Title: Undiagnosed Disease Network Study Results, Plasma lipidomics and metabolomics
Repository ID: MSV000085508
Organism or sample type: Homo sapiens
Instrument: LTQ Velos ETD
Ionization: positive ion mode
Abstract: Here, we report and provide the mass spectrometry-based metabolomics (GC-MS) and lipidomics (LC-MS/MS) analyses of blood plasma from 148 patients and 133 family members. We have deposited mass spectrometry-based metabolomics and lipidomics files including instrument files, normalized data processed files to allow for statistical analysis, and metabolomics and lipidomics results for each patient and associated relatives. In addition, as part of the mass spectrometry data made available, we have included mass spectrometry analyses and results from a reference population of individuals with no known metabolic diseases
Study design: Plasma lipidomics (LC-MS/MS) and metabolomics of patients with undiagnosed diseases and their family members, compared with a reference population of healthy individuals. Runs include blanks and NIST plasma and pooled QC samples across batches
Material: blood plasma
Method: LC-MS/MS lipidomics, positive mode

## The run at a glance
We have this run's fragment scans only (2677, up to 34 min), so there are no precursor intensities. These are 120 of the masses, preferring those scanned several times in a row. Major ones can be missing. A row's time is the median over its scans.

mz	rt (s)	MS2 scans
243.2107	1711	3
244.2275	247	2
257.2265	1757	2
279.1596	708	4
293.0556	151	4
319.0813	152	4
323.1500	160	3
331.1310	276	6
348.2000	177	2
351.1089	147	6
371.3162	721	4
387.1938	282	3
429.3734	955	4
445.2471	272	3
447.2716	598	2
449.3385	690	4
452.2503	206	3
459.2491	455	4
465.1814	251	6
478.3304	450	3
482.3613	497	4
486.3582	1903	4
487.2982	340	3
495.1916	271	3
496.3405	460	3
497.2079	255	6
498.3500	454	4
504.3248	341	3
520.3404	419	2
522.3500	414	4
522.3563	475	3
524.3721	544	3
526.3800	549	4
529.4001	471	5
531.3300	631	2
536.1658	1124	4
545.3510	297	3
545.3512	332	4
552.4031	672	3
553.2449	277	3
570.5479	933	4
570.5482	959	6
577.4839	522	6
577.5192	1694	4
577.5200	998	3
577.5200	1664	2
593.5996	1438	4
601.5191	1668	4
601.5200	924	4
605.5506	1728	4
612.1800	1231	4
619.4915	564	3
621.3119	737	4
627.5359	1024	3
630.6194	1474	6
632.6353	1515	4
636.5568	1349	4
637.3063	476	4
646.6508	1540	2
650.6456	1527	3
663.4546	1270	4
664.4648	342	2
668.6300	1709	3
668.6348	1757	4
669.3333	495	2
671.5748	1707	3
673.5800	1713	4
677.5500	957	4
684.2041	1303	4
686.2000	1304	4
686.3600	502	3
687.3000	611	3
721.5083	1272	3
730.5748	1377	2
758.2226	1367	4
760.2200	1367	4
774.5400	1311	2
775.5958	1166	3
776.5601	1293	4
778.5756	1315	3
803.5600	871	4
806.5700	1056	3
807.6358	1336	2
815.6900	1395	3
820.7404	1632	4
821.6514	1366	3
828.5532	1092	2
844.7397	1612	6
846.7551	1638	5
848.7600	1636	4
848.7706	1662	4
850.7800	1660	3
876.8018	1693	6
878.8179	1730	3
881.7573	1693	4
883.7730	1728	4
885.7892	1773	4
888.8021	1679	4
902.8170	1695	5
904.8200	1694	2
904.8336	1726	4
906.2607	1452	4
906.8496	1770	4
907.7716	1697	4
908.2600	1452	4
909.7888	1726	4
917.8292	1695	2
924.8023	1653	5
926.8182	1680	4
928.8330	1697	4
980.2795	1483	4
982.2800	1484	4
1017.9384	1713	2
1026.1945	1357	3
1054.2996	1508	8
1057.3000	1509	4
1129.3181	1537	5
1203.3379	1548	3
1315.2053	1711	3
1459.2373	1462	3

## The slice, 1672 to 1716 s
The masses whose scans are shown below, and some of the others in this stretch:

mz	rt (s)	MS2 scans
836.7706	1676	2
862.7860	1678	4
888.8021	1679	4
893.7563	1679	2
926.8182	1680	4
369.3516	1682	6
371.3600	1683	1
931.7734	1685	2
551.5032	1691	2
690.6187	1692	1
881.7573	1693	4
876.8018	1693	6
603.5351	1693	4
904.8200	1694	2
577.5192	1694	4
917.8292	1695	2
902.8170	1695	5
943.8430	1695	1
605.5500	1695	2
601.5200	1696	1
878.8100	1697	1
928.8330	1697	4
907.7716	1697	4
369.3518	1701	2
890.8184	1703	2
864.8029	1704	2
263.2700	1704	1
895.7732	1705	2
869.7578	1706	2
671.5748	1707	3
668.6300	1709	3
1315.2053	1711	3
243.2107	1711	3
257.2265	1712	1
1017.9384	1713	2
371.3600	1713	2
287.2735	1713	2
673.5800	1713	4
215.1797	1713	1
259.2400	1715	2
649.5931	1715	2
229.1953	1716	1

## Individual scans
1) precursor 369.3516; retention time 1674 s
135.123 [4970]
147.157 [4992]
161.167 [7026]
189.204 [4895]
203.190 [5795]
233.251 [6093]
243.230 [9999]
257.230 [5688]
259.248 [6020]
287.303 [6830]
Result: Ion formula C27H45+; adduct and structure open. This scan alone may not settle the call. Much of the strong signal is not assigned to this ion.

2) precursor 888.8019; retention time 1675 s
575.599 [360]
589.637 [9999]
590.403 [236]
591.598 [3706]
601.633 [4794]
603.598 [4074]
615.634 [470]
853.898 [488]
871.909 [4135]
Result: Tentative composition C56H106NO6+. This scan alone may not settle the call.

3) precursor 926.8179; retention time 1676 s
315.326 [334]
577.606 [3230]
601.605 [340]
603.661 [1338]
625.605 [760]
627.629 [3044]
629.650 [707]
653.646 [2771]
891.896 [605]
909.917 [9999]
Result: Ion formula C59H108NO6+; adduct and structure open. This scan alone may not settle the call.

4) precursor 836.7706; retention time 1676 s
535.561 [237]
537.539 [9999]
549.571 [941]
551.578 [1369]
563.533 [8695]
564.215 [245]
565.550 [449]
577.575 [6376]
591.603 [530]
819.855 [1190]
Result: Tentative composition C52H102NO6+. Much of the strong signal is not assigned to this ion.

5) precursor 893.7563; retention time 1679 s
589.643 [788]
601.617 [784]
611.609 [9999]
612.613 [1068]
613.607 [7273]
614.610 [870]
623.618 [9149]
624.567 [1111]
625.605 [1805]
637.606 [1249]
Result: Ion formula C56H102NaO6+; adduct and structure open. This scan alone may not settle the call.

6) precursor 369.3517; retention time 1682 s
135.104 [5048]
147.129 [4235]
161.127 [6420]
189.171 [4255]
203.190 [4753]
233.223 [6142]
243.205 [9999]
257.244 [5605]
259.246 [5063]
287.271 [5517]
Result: Tentative composition C27H45+. This scan alone may not settle the call. Much of the strong signal is not assigned to this ion.

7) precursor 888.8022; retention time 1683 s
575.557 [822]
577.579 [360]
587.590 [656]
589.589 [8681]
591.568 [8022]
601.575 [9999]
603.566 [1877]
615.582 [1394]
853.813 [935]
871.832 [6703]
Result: Tentative composition C56H106NO6+.

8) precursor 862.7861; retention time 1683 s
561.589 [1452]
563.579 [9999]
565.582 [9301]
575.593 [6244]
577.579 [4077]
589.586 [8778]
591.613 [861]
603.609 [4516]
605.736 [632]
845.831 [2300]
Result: Ion formula C54H104NO6+; adduct and structure open. Likely class: Glycerolipids. This scan alone may not settle the call.
Fragment ions: 603.609 = C41H79O2+ | 563.579 = C38H75O2+

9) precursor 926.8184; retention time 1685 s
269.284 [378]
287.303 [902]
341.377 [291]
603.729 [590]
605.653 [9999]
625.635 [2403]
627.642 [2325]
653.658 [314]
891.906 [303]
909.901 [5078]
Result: Tentative composition C59H108NO6+.

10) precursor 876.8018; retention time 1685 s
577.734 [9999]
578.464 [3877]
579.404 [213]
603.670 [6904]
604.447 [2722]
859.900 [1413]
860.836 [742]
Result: Tentative composition C55H106NO6+.

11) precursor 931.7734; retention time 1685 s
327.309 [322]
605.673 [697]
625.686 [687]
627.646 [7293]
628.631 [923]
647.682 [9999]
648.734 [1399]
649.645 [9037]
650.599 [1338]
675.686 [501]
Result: Ion formula C59H104NaO6+; adduct and structure open. This scan alone may not settle the call.

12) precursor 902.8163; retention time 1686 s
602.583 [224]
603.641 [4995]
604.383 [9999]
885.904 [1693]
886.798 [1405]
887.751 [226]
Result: Ion formula C57H108NO6+; adduct and structure open. Much of the strong signal is not assigned to this ion.

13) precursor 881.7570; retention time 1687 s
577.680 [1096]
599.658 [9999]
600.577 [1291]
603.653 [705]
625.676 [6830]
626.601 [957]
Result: Tentative composition C55H102NaO6+. Another ion of the same compound would help confirm this.

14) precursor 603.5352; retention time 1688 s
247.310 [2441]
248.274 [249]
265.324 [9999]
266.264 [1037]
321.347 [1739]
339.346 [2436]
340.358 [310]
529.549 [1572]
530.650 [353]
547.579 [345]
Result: Ion formula C39H71O4+; adduct and structure open. This scan alone may not settle the call. Much of the strong signal is not assigned to this ion.

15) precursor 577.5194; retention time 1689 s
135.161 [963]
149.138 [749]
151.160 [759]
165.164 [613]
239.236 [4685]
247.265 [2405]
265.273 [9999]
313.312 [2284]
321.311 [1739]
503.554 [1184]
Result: Ion formula C37H69O4+; adduct and structure open. This scan alone may not settle the call.

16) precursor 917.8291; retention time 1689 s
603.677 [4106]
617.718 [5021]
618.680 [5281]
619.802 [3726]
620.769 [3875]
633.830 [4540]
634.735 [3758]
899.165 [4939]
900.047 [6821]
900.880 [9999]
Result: Tentative composition C57H109N2O6+. This scan alone may not settle the call.

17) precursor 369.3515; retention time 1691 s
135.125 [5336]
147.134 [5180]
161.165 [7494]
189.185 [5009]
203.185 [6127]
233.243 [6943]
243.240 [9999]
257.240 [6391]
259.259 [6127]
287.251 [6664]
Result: Ion formula C27H45+; adduct and structure open. This scan alone may not settle the call. Much of the strong signal is not assigned to this ion.

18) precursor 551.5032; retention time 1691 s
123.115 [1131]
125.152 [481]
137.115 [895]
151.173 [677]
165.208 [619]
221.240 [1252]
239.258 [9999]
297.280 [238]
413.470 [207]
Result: Ion formula C35H67O4+; adduct and structure open. This scan alone may not settle the call.

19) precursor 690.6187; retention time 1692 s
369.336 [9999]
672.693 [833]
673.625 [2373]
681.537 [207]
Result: Tentative composition C47H80NO2+. This scan alone may not settle the call.

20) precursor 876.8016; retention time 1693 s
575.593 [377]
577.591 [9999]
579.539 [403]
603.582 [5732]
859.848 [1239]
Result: Likely formula C55H102O6 ([M+NH4]+, ion C55H106NO6+). Likely class: Glycerolipids. This scan alone may not settle the call.
Fragment ions: 579.539 = C37H71O4+ | 577.591 = C39H77O2+

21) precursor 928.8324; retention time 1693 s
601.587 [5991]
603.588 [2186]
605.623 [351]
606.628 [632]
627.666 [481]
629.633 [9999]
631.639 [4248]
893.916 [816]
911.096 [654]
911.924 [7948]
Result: Tentative composition C59H110NO6+.

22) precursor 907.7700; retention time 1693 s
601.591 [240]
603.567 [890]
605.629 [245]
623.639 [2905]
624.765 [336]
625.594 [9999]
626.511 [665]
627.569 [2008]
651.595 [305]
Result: Likely formula C57H104O6 ([M+Na]+, ion C57H104NaO6+). This scan alone may not settle the call.
Fragment ions: 627.569 = C40H76NaO3+ | 625.594 = C43H77O2+

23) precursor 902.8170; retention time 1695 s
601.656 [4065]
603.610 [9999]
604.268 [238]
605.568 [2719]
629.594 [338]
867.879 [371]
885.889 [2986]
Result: Elutes with scan 22, and the two masses fit one molecule, C57H104O6, as [M+Na]+ there and [M+NH4]+ here. That would make the ion C57H108NO6+.
Fragment ions: 603.610 = C41H79O2+

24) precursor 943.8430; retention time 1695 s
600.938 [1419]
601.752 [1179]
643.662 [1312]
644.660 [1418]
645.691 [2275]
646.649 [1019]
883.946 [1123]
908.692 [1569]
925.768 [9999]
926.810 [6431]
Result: Tentative composition C59H111N2O6+. Another ion of the same compound would help confirm this.

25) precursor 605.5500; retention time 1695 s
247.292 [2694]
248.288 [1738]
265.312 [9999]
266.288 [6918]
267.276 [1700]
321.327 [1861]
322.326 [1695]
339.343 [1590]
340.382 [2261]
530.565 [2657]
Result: Ion formula C39H73O4+; adduct and structure open. This scan alone may not settle the call.

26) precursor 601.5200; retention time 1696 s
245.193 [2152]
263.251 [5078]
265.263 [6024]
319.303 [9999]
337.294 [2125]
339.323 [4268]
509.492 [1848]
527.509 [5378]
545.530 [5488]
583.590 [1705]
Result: Tentative composition C39H69O4+. This scan alone may not settle the call.

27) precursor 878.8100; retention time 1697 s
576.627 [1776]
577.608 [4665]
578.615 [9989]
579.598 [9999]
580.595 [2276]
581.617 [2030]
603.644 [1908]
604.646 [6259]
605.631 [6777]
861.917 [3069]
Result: Tentative composition C55H106NO6+. The selected precursor is its M+2 isotope peak.

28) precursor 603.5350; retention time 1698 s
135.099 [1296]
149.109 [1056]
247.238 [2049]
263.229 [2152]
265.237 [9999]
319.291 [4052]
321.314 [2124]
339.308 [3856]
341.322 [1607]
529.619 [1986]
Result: Tentative composition C39H71O4+.

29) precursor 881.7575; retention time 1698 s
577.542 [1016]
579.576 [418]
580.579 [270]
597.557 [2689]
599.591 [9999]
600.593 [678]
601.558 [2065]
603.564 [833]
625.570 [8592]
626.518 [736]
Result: Comes out with scan 20, and the two masses fit one molecule, C55H102O6, as [M+NH4]+ there and [M+Na]+ here. That would make the ion C55H102NaO6+.

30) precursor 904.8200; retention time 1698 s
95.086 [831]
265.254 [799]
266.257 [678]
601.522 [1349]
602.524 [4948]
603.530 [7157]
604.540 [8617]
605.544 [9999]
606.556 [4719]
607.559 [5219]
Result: Tentative composition C57H108NO6+. The selected precursor is its M+2 isotope peak.

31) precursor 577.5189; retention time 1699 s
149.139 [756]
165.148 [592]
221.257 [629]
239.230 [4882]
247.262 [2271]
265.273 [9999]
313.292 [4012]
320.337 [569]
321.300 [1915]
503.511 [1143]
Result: Ion formula C37H69O4+; adduct and structure open. This scan alone may not settle the call.

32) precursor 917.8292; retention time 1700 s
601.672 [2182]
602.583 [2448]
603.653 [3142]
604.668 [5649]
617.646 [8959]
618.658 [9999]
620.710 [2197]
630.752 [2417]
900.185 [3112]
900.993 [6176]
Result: Tentative composition C57H109N2O6+. Another ion of the same compound would help confirm this.

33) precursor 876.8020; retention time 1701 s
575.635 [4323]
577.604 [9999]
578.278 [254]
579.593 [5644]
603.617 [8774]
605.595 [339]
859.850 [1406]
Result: Ion formula C55H106NO6+; adduct and structure open. This scan alone may not settle the call.

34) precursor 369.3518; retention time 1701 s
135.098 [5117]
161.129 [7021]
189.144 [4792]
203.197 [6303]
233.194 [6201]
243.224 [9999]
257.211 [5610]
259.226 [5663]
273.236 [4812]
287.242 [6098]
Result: Ion formula C27H45+; adduct and structure open. This scan alone may not settle the call. Much of the strong signal is not assigned to this ion.

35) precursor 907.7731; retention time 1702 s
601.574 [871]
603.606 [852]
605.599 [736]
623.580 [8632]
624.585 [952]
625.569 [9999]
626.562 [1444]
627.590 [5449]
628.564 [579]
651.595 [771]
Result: Ion formula C57H104NaO6+; adduct and structure open. This scan alone may not settle the call.

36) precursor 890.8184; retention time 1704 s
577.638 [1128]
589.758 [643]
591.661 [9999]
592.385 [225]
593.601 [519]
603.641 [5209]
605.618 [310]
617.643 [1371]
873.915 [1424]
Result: Ion formula C56H108NO6+; adduct and structure open. This scan alone may not settle the call.

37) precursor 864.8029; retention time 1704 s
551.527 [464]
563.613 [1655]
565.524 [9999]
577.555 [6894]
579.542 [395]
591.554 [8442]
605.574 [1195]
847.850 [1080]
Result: Tentative composition C54H106NO6+. This scan alone may not settle the call.

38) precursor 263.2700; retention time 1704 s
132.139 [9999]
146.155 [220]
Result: Tentative composition C14H35N2O2+.
Fragment ions: 132.139 = C7H18NO+

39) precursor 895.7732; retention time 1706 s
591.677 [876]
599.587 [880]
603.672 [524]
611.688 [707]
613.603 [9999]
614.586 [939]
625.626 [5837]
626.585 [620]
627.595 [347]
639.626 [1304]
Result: Ion formula C56H104NaO6+; adduct and structure open. This scan alone may not settle the call.

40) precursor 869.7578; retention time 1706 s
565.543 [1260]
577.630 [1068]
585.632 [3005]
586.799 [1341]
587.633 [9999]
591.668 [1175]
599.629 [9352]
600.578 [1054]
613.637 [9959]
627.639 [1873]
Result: Ion formula C54H102NaO6+; adduct and structure open. This scan alone may not settle the call.

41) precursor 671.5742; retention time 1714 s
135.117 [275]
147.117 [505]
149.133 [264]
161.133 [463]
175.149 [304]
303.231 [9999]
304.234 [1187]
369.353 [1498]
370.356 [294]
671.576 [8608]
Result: A weak lead: CE 18:2, C45H76O2, [M+Na]+.
Fragment ions: 671.576 = C45H76NaO2+ precursor | 369.353 = C27H45+ | 303.231 = C18H32NaO2+ | 161.133 = C12H17+ | 147.117 = C11H15+

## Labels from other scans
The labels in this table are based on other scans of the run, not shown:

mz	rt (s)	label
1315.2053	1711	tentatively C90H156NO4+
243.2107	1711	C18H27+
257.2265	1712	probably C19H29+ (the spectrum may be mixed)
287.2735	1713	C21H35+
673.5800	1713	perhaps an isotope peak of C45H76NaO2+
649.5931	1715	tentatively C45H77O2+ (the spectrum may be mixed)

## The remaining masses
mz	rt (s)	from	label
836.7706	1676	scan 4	tentatively C52H102NO6+ (the spectrum may be mixed)
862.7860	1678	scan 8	probably C54H104NO6+
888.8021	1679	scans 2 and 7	tentatively C56H106NO6+
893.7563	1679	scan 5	probably C56H102NaO6+
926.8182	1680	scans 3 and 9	probably C59H108NO6+
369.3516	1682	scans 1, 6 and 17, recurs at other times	probably C27H45+ (the spectrum may be mixed) (perhaps background, or a peak's tail)
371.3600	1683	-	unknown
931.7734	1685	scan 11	probably C59H104NaO6+
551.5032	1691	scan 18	probably C35H67O4+
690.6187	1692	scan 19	tentatively C47H80NO2+
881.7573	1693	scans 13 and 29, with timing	probably [M+Na]+ of the molecule that gives 876.8018 (C55H102O6)
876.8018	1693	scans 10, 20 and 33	probably C55H102O6 [M+NH4]+
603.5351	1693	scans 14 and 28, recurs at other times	probably C39H71O4+ (the spectrum may be mixed) (perhaps background, or a peak's tail)
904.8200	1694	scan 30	perhaps an isotope peak of C57H108NO6+
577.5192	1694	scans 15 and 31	probably C37H69O4+
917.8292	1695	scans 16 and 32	tentatively C57H109N2O6+
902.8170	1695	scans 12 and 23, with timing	probably [M+NH4]+ of the molecule that gives 907.7716 (C57H104O6)
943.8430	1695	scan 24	tentatively C59H111N2O6+
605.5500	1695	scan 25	probably C39H73O4+
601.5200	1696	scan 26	tentatively C39H69O4+
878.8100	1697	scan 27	perhaps an isotope peak of C55H106NO6+
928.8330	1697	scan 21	tentatively C59H110NO6+
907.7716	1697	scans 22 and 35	probably C57H104O6 [M+Na]+
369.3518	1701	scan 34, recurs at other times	probably C27H45+ (the spectrum may be mixed) (perhaps background, or a peak's tail)
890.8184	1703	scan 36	probably C56H108NO6+
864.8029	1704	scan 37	tentatively C54H106NO6+
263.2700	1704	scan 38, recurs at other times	tentatively C14H35N2O2+ (perhaps background, or a peak's tail)
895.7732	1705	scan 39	probably C56H104NaO6+
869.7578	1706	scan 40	probably C54H102NaO6+
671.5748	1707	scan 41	tentatively CE 18:2, C45H76O2 [M+Na]+
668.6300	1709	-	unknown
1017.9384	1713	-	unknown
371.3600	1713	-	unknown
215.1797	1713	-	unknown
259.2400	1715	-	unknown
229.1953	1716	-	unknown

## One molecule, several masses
- At 1693 s, 2 masses probably come from one molecule, C55H102O6: 876.8018 [M+NH4]+ and 881.7573 [M+Na]+.
- At 1697 s, 2 masses probably come from one molecule, C57H104O6: 907.7716 [M+Na]+ and 902.8170 [M+NH4]+.